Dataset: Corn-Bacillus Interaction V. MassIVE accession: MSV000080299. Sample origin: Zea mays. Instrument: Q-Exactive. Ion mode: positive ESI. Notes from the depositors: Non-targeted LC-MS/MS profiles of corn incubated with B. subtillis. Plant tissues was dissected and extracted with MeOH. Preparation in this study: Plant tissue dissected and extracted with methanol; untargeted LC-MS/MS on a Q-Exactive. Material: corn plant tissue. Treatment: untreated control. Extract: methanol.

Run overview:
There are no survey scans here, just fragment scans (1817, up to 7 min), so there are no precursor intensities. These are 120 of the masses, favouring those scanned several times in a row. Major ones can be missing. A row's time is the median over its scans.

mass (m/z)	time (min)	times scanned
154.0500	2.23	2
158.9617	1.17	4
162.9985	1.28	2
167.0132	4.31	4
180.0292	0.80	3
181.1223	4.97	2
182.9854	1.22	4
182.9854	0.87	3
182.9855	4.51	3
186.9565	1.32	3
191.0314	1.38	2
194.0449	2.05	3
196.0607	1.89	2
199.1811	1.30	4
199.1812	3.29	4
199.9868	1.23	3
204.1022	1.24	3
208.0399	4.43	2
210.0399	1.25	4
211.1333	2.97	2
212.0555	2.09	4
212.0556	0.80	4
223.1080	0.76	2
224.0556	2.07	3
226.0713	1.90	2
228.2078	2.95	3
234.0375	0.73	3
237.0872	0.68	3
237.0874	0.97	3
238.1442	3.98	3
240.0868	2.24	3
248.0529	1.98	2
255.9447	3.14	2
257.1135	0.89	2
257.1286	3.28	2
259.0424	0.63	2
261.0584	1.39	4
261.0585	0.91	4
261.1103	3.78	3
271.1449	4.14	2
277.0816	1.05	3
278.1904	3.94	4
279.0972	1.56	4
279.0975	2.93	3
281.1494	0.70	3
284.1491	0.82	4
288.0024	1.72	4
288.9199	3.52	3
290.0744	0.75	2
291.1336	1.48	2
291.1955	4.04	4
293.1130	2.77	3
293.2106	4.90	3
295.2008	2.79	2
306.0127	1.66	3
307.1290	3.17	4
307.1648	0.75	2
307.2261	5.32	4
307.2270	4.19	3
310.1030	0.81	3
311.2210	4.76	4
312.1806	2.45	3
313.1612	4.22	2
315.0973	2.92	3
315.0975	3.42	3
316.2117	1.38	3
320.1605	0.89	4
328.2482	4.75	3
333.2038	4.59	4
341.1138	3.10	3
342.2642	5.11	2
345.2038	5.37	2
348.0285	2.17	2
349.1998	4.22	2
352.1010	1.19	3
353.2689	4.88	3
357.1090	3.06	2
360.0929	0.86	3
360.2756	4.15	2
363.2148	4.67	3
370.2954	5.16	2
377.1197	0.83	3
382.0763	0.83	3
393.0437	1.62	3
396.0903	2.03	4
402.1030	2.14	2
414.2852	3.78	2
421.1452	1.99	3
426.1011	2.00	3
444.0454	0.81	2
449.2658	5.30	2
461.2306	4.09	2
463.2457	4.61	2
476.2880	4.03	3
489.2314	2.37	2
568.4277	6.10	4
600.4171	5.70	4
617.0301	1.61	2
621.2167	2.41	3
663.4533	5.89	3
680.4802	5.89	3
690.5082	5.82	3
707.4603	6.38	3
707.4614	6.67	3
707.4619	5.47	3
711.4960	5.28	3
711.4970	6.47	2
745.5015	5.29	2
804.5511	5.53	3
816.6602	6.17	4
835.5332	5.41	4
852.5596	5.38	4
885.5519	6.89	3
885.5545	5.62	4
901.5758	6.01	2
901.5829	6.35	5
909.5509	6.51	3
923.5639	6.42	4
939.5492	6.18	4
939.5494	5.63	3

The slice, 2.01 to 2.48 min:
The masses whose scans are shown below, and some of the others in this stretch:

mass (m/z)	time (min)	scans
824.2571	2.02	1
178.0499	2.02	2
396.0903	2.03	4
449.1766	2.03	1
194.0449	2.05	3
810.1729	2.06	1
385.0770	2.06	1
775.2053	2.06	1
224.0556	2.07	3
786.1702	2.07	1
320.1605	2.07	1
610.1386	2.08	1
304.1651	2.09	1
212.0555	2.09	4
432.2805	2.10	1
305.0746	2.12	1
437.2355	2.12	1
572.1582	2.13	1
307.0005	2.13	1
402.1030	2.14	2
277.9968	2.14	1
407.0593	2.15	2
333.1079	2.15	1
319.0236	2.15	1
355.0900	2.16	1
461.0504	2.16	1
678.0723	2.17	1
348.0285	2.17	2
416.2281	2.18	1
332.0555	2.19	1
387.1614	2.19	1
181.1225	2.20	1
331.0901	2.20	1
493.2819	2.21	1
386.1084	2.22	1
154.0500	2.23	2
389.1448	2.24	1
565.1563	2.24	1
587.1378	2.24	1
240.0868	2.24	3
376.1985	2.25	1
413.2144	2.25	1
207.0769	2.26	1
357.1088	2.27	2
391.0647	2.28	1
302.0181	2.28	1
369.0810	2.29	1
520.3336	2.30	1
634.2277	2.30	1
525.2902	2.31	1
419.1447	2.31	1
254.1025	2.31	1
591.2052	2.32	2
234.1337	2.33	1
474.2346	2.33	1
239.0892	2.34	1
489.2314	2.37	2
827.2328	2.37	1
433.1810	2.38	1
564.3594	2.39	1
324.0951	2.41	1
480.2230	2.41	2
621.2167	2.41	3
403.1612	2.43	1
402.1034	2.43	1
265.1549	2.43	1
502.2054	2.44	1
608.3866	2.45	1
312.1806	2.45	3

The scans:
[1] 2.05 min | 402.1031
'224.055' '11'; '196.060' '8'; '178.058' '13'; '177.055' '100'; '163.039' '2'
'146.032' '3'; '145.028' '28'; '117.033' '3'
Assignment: Likely formula C16H16O11 ([M+NH4]+, ion C16H20NO11+). (p = 0.86).
Peak assignments: m/z 145.028 C9H5O2+; m/z 177.055 C10H9O3+; m/z 196.060 C9H10NO4+; m/z 224.055 C10H10NO5+

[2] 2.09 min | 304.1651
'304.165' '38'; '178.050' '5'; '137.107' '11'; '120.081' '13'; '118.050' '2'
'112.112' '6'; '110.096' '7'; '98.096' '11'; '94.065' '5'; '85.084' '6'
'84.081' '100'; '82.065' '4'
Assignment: Candidate ion formulas, none certain: C16H22N3O3+, score 0.72. Top candidate: [M+H]+ of C16H21N3O3. Assuming C16H22N3O3+: assigned product ions: 178.050 C9H8NO3+, 137.107 C8H13N2+, 120.081 C8H10N+, 112.112 C7H14N+, 110.096 C7H12N+, 98.096 C6H12N+, 94.065 C6H8N+, 84.081 C5H10N+, 82.065 C5H8N+.

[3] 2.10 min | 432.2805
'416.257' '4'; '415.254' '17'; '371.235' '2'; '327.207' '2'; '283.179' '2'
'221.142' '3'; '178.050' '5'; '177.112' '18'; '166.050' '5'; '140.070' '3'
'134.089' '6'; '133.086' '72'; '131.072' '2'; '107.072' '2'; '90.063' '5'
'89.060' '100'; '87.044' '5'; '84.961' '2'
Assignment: Likely Nonaethylene glycol, OCCOCCOCCOCCOCCOCCOCCOCCOCCO (C18H38O10, [M+NH4]+). (p = 0.87). Likely class: Organooxygen compounds.
Candidates for C18H38O10 [M+NH4]+, with the chance of each: 0.87 Nonaethylene glycol, OCCOCCOCCOCCOCCOCCOCCOCCOCCO; 0.13 none of these
Peak assignments: m/z 87.044 C4H7O2+; m/z 89.060 C4H9O2+; m/z 133.086 C6H13O3+; m/z 166.050 C8H8NO3+; m/z 177.112 C8H17O4+; m/z 178.050 C9H8NO3+; m/z 415.254 C18H39O10+

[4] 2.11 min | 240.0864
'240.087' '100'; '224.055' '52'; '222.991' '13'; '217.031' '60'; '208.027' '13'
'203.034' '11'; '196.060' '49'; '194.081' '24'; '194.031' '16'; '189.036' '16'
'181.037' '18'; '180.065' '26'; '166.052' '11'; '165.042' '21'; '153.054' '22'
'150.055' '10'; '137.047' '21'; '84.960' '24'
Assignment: Likely formula C11H13NO5 ([M+H]+, ion C11H14NO5+). This scan alone may not settle the call. (p = 0.70).
Peak assignments: m/z 137.047 C7H7NO2+•; m/z 150.055 C8H8NO2+; m/z 153.054 C8H9O3+; m/z 165.042 C8H7NO3+•; m/z 180.065 C9H10NO3+; m/z 181.037 C8H7NO4+•; m/z 194.081 C10H12NO3+; m/z 196.060 C9H10NO4+; m/z 224.055 C10H10NO5+; m/z 240.087 precursor

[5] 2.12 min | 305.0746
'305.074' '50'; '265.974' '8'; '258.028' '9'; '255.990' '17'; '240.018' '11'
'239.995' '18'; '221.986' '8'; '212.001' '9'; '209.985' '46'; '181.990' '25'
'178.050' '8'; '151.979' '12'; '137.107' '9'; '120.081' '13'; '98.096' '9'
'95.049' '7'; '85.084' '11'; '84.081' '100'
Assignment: Likely iron adduct ion: FeC11H23NO3S+. (p = 0.70)

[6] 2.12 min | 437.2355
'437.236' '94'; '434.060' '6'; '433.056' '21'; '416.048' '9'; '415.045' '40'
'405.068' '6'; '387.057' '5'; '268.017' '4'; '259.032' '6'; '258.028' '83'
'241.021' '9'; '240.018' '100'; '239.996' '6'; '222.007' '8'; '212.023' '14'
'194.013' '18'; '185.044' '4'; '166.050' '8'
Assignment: Appears at about the same time as scan 3, and together they fit one molecule, C18H38O10, as [M+NH4]+ there and [M+Na]+ here. So this ion is probably C18H38NaO10+.

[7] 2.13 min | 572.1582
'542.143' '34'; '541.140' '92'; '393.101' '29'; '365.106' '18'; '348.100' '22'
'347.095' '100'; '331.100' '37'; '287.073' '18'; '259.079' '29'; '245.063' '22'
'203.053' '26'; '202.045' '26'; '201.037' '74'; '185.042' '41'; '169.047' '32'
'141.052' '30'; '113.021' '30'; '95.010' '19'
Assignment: Best ion formula, uncertain: C22H31NNaO15+. (p = 0.64).
Peak assignments: m/z 95.010 C3H4NaO2+; m/z 113.021 C3H6NaO3+; m/z 141.052 C5H10NaO3+; m/z 169.047 C6H10NaO4+; m/z 185.042 C6H10NaO5+; m/z 201.037 C6H10NaO6+; m/z 203.053 C6H12NaO6+; m/z 245.063 C8H14NaO7+; m/z 259.079 C9H16NaO7+; m/z 287.073 C10H16NaO8+; m/z 331.100 C12H20NaO9+; m/z 347.095 C12H20NaO10+; m/z 365.106 C12H22NaO11+; m/z 541.140 C21H28NNaO14+•

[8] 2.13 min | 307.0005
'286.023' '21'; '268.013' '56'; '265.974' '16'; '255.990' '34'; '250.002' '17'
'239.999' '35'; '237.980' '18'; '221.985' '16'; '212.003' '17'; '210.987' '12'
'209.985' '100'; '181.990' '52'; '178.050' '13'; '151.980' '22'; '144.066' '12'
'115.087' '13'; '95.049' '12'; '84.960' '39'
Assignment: Likely iron adduct ion: FeC11H11N2O5+. This scan alone may not settle the call. (p = 0.82)

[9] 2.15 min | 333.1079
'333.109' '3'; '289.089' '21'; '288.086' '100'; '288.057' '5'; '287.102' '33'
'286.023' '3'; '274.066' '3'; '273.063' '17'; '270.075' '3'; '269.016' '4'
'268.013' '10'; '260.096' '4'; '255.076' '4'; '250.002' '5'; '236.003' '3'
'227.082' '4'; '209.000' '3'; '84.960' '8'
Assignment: Likely formula C16H16N2O6 ([M+H]+, ion C16H17N2O6+). (p = 0.83).
Peak assignments: m/z 227.082 C13H11N2O2+; m/z 255.076 C14H11N2O3+; m/z 273.063 C14H11NO5+•; m/z 287.102 C15H15N2O4+; m/z 288.086 C15H14NO5+; m/z 333.109 precursor

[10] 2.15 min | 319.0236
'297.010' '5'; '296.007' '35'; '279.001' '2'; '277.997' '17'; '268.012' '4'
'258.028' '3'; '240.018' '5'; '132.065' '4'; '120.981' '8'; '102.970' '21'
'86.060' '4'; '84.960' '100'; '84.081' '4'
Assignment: Likely calcium adduct ion: CaC12H11N2O6+. (p = 0.58)

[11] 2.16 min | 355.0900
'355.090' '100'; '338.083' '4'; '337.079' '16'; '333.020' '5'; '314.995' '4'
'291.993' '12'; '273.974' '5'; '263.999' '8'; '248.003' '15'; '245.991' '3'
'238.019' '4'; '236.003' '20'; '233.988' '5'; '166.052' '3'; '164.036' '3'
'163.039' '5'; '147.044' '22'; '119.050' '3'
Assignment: Comes out with scan 9, and together they fit one molecule, C16H16N2O6, as [M+H]+ there and [M+Na]+ here. So this ion is probably C16H16N2NaO6+.
Peak assignments: m/z 147.044 C9H7O2+; m/z 163.039 C9H7O3+; m/z 166.052 C11H6N2+•; m/z 236.003 C7H5N2NaO6+•; m/z 238.019 C7H7N2NaO6+•; m/z 248.003 C8H5N2NaO6+•; m/z 337.079 C16H14N2NaO5+; m/z 355.090 precursor

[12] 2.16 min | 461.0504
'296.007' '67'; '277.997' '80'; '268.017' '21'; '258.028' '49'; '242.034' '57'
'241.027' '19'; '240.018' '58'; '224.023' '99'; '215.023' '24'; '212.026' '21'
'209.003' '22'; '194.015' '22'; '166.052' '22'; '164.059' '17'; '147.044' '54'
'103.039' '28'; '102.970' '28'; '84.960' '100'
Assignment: By mass alone: 103.039 C4H7O3+.

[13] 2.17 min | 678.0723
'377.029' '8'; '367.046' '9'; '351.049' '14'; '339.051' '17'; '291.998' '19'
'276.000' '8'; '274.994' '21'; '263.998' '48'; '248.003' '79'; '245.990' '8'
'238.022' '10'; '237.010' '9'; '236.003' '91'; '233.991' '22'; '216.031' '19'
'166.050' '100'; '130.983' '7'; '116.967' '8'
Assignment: No annotation.

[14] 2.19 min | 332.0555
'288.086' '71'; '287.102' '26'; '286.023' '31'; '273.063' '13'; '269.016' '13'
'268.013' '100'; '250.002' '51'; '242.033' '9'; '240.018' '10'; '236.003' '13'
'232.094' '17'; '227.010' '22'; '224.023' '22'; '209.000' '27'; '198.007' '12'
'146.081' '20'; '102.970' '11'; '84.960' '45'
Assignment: Likely metal adduct ion. (p = 0.58)

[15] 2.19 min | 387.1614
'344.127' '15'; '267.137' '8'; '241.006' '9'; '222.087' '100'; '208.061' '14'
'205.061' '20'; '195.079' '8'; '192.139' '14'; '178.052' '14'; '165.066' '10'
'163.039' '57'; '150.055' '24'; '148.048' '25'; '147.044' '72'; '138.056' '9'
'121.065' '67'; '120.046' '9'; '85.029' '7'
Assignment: By mass alone: 85.029 C4H5O2+.

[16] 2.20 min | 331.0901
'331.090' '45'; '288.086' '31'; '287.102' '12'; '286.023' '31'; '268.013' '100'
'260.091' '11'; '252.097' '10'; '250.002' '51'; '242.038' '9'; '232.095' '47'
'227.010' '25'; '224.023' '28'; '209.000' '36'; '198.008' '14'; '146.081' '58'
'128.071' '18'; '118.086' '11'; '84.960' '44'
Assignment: Best ion formula, uncertain: C14H16N2NaO6+. This ion alone may not settle the call.

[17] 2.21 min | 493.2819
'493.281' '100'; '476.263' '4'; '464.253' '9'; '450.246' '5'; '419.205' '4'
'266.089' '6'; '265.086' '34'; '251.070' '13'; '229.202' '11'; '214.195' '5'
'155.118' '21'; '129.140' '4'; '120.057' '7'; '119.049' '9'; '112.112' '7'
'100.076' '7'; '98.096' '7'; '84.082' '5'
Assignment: [M+H]+ of C28H36N4O4; a weak lead is O=C1C2c3cc(ccc3OC2c2ccc(O)cc2)C2CC(O)=NCCCN1CCCCNCCCN2 or something close to it. (p = 0.52). Likely class: 2-arylbenzofuran flavonoids.
Candidates for C28H36N4O4 [M+H]+, with the chance of each: 0.35 O=C1C2c3cc(ccc3OC2c2ccc(O)cc2)C2CC(O)=NCCCN1CCCCNCCCN2; 0.12 O=C1CC2NCCCNCCCCN(CCCN1)C(=O)C=Cc1ccc(O)c(c1)Oc1ccc2cc1; 0.11 O=C1CC2NCCCNCCCCN(CCCN1)C(=O)C1c3c(cccc32)OC1c1ccc(O)cc1; 0.06 O=C1CC2NCCCCNCCCN(CCCN1)C(=O)C1c3cc2ccc3OC1c1ccc(O)cc1; 0.36 none of these
Peak assignments: m/z 84.082 C5H10N+; m/z 98.096 C6H12N+; m/z 100.076 C5H10NO+; m/z 112.112 C7H14N+; m/z 119.049 C8H7O+; m/z 120.057 C8H8O+•; m/z 155.118 C8H15N2O+; m/z 229.202 C11H25N4O+; m/z 251.070 C16H11O3+; m/z 265.086 C17H13O3+; m/z 464.253 C27H34N3O4+; m/z 493.281 precursor

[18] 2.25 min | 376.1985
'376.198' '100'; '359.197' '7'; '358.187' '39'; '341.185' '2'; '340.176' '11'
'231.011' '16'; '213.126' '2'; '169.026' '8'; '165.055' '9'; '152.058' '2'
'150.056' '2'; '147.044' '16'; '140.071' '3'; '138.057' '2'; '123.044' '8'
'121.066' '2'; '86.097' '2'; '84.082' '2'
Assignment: Mass differences fit H2O to 358.187, 2 H2O to 340.176. By mass alone: 86.097 C5H12N+, 84.082 C5H10N+.

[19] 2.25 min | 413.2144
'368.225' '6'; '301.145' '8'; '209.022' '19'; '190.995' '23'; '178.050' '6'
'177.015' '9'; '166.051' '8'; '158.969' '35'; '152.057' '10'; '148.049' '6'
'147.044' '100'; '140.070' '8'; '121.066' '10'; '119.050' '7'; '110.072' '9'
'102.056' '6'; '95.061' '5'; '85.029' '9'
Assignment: By mass alone: 95.061 C5H7N2+, 85.029 C4H5O2+.

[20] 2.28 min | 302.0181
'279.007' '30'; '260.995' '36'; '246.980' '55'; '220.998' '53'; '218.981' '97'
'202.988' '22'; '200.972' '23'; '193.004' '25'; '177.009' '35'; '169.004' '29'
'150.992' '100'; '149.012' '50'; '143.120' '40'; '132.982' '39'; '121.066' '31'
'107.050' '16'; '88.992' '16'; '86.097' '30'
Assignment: By mass alone: 86.097 C5H12N+. Possible markers: 86.097 (leucine or isoleucine immonium).

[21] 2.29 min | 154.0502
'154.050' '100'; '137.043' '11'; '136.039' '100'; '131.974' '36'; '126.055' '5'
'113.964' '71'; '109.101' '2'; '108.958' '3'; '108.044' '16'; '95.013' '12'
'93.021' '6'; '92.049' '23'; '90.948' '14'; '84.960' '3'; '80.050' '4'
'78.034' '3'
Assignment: Likely formula C7H7NO3 ([M+H]+, ion C7H8NO3+). (p = 0.97).
Peak assignments: m/z 92.049 C6H6N+; m/z 95.013 C5H3O2+; m/z 108.044 C6H6NO+; m/z 126.055 C6H8NO2+; m/z 136.039 C7H6NO2+; m/z 154.050 precursor

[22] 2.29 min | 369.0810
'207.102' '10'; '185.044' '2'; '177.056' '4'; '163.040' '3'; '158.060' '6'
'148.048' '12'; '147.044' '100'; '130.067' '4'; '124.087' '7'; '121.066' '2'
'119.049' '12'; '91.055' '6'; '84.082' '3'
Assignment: [M+H]+ of C16H16O10; probably COC(=O)C(O)(CC(=O)O)C(OC(=O)C=Cc1ccc(O)cc1)C(=O)O or a near isomer. (p = 0.77).
Candidates for C16H16O10 [M+H]+, with the chance of each: 0.46 COC(=O)C(O)(CC(=O)O)C(OC(=O)C=Cc1ccc(O)cc1)C(=O)O; 0.54 none of these
Peak assignments: m/z 119.049 C8H7O+; m/z 147.044 C9H7O2+; m/z 207.102 C12H15O3+

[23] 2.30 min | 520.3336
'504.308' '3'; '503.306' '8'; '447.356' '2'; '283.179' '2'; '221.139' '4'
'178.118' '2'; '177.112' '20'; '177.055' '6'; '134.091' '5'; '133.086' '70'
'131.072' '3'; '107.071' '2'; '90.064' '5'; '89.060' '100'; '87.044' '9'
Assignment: Level 2: undecaethylene glycol | C22H46O12 | [M+NH4]+ | OCCOCCOCCOCCOCCOCCOCCOCCOCCOCCOCCO. Compound class: Organooxygen compounds.
Peak assignments: m/z 87.044 C4H7O2+; m/z 89.060 C4H9O2+; m/z 133.086 C6H13O3+; m/z 177.112 C8H17O4+; m/z 221.139 C10H21O5+; m/z 503.306 C22H47O12+

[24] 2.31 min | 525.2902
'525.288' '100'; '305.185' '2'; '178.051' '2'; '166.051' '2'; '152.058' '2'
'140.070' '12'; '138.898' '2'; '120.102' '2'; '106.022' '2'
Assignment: Elutes with scan 23, and together they fit one molecule, C22H46O12, as [M+NH4]+ there and [M+Na]+ here. The ion is then C22H46NaO12+.

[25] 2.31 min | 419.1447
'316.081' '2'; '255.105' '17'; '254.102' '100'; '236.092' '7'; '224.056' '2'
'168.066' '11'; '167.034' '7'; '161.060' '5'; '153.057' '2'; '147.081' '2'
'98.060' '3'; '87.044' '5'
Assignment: Candidate ion formulas, none certain: C20H23N2O8+, score 0.64. Top candidate: [M+H]+ of C20H22N2O8. Assuming C20H23N2O8+: fragments: 254.102 C12H16NO5+, 236.092 C12H14NO4+, 168.066 C8H10NO3+, 167.034 C8H7O4+, 161.060 C10H9O2+, 87.044 C4H7O2+.

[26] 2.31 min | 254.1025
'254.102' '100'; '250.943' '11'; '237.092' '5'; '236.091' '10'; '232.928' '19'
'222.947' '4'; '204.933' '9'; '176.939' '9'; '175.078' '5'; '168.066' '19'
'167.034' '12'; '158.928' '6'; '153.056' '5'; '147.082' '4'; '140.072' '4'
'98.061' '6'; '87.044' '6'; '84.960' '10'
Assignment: Best ion formula, uncertain: C12H16NO5+. This scan alone may not settle the call.

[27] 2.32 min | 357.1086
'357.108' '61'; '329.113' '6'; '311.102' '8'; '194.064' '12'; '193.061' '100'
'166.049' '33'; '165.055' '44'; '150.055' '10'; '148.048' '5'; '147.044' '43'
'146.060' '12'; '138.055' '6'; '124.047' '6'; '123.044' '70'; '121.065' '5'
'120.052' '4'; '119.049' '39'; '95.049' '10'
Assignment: Likely formula C18H16N2O6 ([M+H]+, ion C18H17N2O6+). (p = 0.72). Likely class: Carboxylic acids and derivatives.
Peak assignments: m/z 95.049 C6H7O+; m/z 119.049 C8H7O+; m/z 121.065 C8H9O+; m/z 123.044 C7H7O2+; m/z 138.055 C7H8NO2+; m/z 146.060 C9H8NO+; m/z 147.044 C9H7O2+; m/z 150.055 C8H8NO2+; m/z 165.055 C9H9O3+; m/z 166.049 C8H8NO3+; m/z 193.061 C9H9N2O3+; m/z 311.102 C17H15N2O4+; m/z 329.113 C17H17N2O5+; m/z 357.108 precursor

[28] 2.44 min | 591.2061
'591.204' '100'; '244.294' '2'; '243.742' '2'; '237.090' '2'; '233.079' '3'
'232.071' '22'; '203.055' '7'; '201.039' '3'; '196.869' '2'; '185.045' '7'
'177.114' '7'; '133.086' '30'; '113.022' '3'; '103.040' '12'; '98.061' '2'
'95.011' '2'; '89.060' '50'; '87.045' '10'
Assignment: Likely formula C27H36O13 ([M+Na]+, ion C27H36NaO13+). (p = 0.96).
Candidates for C27H36O13 [M+Na]+, with the chance of each: 0.17 Citrusin B, COc1cc(C(O)C(CO)Oc2c(OC)cc(C=CCO)cc2OC)ccc1OC1OC(CO)C(O)C(O)C1O; 0.14 COc1cc(C(O)C(COC2OC(CO)C(O)C(O)C2O)Oc2c(OC)cc(CC=CO)cc2OC)ccc1O; 0.12 Guaiacylglycerol beta-sinapyl ether 7-O-glucoside, COc1cc(C(OC2OC(CO)C(O)C(O)C2O)C(CO)Oc2c(OC)cc(C=CCO)cc2OC)ccc1O; 0.57 none of these
Peak assignments: m/z 87.045 C4H7O2+; m/z 89.060 C4H9O2+; m/z 113.022 C3H6NaO3+; m/z 133.086 C6H13O3+; m/z 185.045 C8H9O5+; m/z 201.039 C8H9O6+; m/z 203.055 C8H11O6+; m/z 232.071 C11H13NaO4+•; m/z 233.079 C11H14NaO4+; m/z 237.090 C16H13O2+; m/z 591.204 precursor

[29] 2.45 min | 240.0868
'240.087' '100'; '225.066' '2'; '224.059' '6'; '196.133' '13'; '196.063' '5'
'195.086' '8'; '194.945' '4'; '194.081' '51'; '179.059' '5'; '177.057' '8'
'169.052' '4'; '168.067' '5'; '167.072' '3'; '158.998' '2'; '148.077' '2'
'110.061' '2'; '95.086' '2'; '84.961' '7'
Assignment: Likely formula C11H13NO5 ([M+H]+, ion C11H14NO5+).

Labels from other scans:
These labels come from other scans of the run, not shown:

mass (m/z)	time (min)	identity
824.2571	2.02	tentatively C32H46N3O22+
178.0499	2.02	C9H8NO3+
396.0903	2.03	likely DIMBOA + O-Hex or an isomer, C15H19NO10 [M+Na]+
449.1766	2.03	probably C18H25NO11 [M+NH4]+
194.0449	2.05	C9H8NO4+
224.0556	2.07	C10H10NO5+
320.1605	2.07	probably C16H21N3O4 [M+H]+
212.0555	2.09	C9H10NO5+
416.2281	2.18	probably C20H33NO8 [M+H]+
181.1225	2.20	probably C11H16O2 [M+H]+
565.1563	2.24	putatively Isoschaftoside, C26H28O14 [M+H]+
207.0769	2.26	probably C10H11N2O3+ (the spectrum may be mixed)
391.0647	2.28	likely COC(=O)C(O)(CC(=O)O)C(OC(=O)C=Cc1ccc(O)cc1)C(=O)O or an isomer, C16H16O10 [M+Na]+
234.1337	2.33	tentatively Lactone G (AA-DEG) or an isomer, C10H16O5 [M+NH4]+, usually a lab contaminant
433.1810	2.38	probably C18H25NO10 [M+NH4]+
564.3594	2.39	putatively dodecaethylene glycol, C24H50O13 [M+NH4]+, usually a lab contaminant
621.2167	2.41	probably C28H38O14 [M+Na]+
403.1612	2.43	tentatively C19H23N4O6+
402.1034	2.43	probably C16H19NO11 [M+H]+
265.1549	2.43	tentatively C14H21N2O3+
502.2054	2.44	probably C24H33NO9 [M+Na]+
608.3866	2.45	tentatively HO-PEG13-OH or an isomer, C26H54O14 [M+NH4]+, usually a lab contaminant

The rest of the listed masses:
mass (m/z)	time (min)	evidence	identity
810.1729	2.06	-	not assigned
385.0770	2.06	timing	probably [M+H]+ of the molecule that gives 402.1030 (C16H16O11)
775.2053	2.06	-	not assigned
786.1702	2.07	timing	probably [2M+NH4]+ of the molecule that gives 402.1030 (C16H16O11)
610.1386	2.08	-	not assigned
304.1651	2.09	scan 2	not assigned
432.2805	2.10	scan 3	likely Nonaethylene glycol, C18H38O10 [M+NH4]+, usually a lab contaminant
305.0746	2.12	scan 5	probably an iron adduct ion
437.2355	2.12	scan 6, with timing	probably [M+Na]+ of the molecule that gives 432.2805 (likely Nonaethylene glycol), usually a lab contaminant
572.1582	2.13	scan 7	tentatively C22H31NNaO15+
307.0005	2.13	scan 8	probably an iron adduct ion
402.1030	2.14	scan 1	probably C16H16O11 [M+NH4]+
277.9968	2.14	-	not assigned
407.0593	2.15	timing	probably [M+Na]+ of the molecule that gives 402.1030 (C16H16O11)
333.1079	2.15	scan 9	probably C16H16N2O6 [M+H]+
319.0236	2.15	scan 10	probably a calcium adduct ion
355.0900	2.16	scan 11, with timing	probably [M+Na]+ of the molecule that gives 333.1079 (C16H16N2O6)
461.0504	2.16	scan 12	not assigned
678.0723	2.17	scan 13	not assigned
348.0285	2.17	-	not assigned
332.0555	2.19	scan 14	probably a metal adduct ion
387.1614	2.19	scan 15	not assigned
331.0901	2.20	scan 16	tentatively C14H16N2NaO6+
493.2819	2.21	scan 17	tentatively O=C1C2c3cc(ccc3OC2c2ccc(O)cc2)C2CC(O)=NCCCN1CCCCNCCCN2 or an isomer, C28H36N4O4 [M+H]+
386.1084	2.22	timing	probably [M+NH4]+ of the molecule that gives 369.0810 (C16H16O10)
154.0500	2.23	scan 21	probably C7H7NO3 [M+H]+
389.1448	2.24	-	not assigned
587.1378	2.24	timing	probably [M+Na]+ of the molecule that gives 565.1563 (putatively Isoschaftoside)
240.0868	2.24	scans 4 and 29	probably C11H13NO5 [M+H]+
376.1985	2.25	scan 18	not assigned
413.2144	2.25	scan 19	not assigned
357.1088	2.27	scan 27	probably C18H16N2O6 [M+H]+
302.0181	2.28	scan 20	not assigned
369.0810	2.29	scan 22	likely COC(=O)C(O)(CC(=O)O)C(OC(=O)C=Cc1ccc(O)cc1)C(=O)O or an isomer, C16H16O10 [M+H]+
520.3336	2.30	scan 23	putatively undecaethylene glycol, C22H46O12 [M+NH4]+, usually a lab contaminant
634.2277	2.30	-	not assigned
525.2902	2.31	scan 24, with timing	probably [M+Na]+ of the molecule that gives 520.3336 (putatively undecaethylene glycol), usually a lab contaminant
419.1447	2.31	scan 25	not assigned
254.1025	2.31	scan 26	tentatively C12H16NO5+
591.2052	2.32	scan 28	probably C27H36O13 [M+Na]+
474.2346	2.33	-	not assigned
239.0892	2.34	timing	probably [M+Na]+ of the molecule that gives 234.1337 (tentatively Lactone G (AA-DEG) or an isomer), usually a lab contaminant
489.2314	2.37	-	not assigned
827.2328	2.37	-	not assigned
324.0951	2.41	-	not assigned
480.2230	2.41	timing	probably [M+H]+ of the molecule that gives 502.2054 (C24H33NO9)
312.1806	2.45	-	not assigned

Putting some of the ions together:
- At 2.10 min, 2 masses probably come from one molecule, likely Nonaethylene glycol (C18H38O10), usually a lab contaminant: 432.2805 [M+NH4]+ and 437.2355 [M+Na]+.
- At 2.14 min, 4 masses probably come from one molecule, C16H16O11: 402.1030 [M+NH4]+, 385.0770 [M+H]+, 407.0593 [M+Na]+ and 786.1702 [2M+NH4]+.
- At 2.15 min, 2 masses probably come from one molecule, C16H16N2O6: 333.1079 [M+H]+ and 355.0900 [M+Na]+.
- At 2.24 min, 2 masses probably come from one molecule, putatively Isoschaftoside (C26H28O14): 565.1563 [M+H]+ and 587.1378 [M+Na]+.
- At 2.29 min, 2 masses probably come from one molecule, likely COC(=O)C(O)(CC(=O)O)C(OC(=O)C=Cc1ccc(O)cc1)C(=O)O or an isomer (C16H16O10): 369.0810 [M+H]+ and 386.1084 [M+NH4]+.
- At 2.30 min, 2 masses probably come from one molecule, putatively undecaethylene glycol (C22H46O12), usually a lab contaminant: 520.3336 [M+NH4]+ and 525.2902 [M+Na]+.
- At 2.33 min, 2 masses probably come from one molecule, tentatively Lactone G (AA-DEG) or an isomer (C10H16O5), usually a lab contaminant: 234.1337 [M+NH4]+ and 239.0892 [M+Na]+.
- At 2.44 min, 2 masses probably come from one molecule, C24H33NO9: 502.2054 [M+Na]+ and 480.2230 [M+H]+.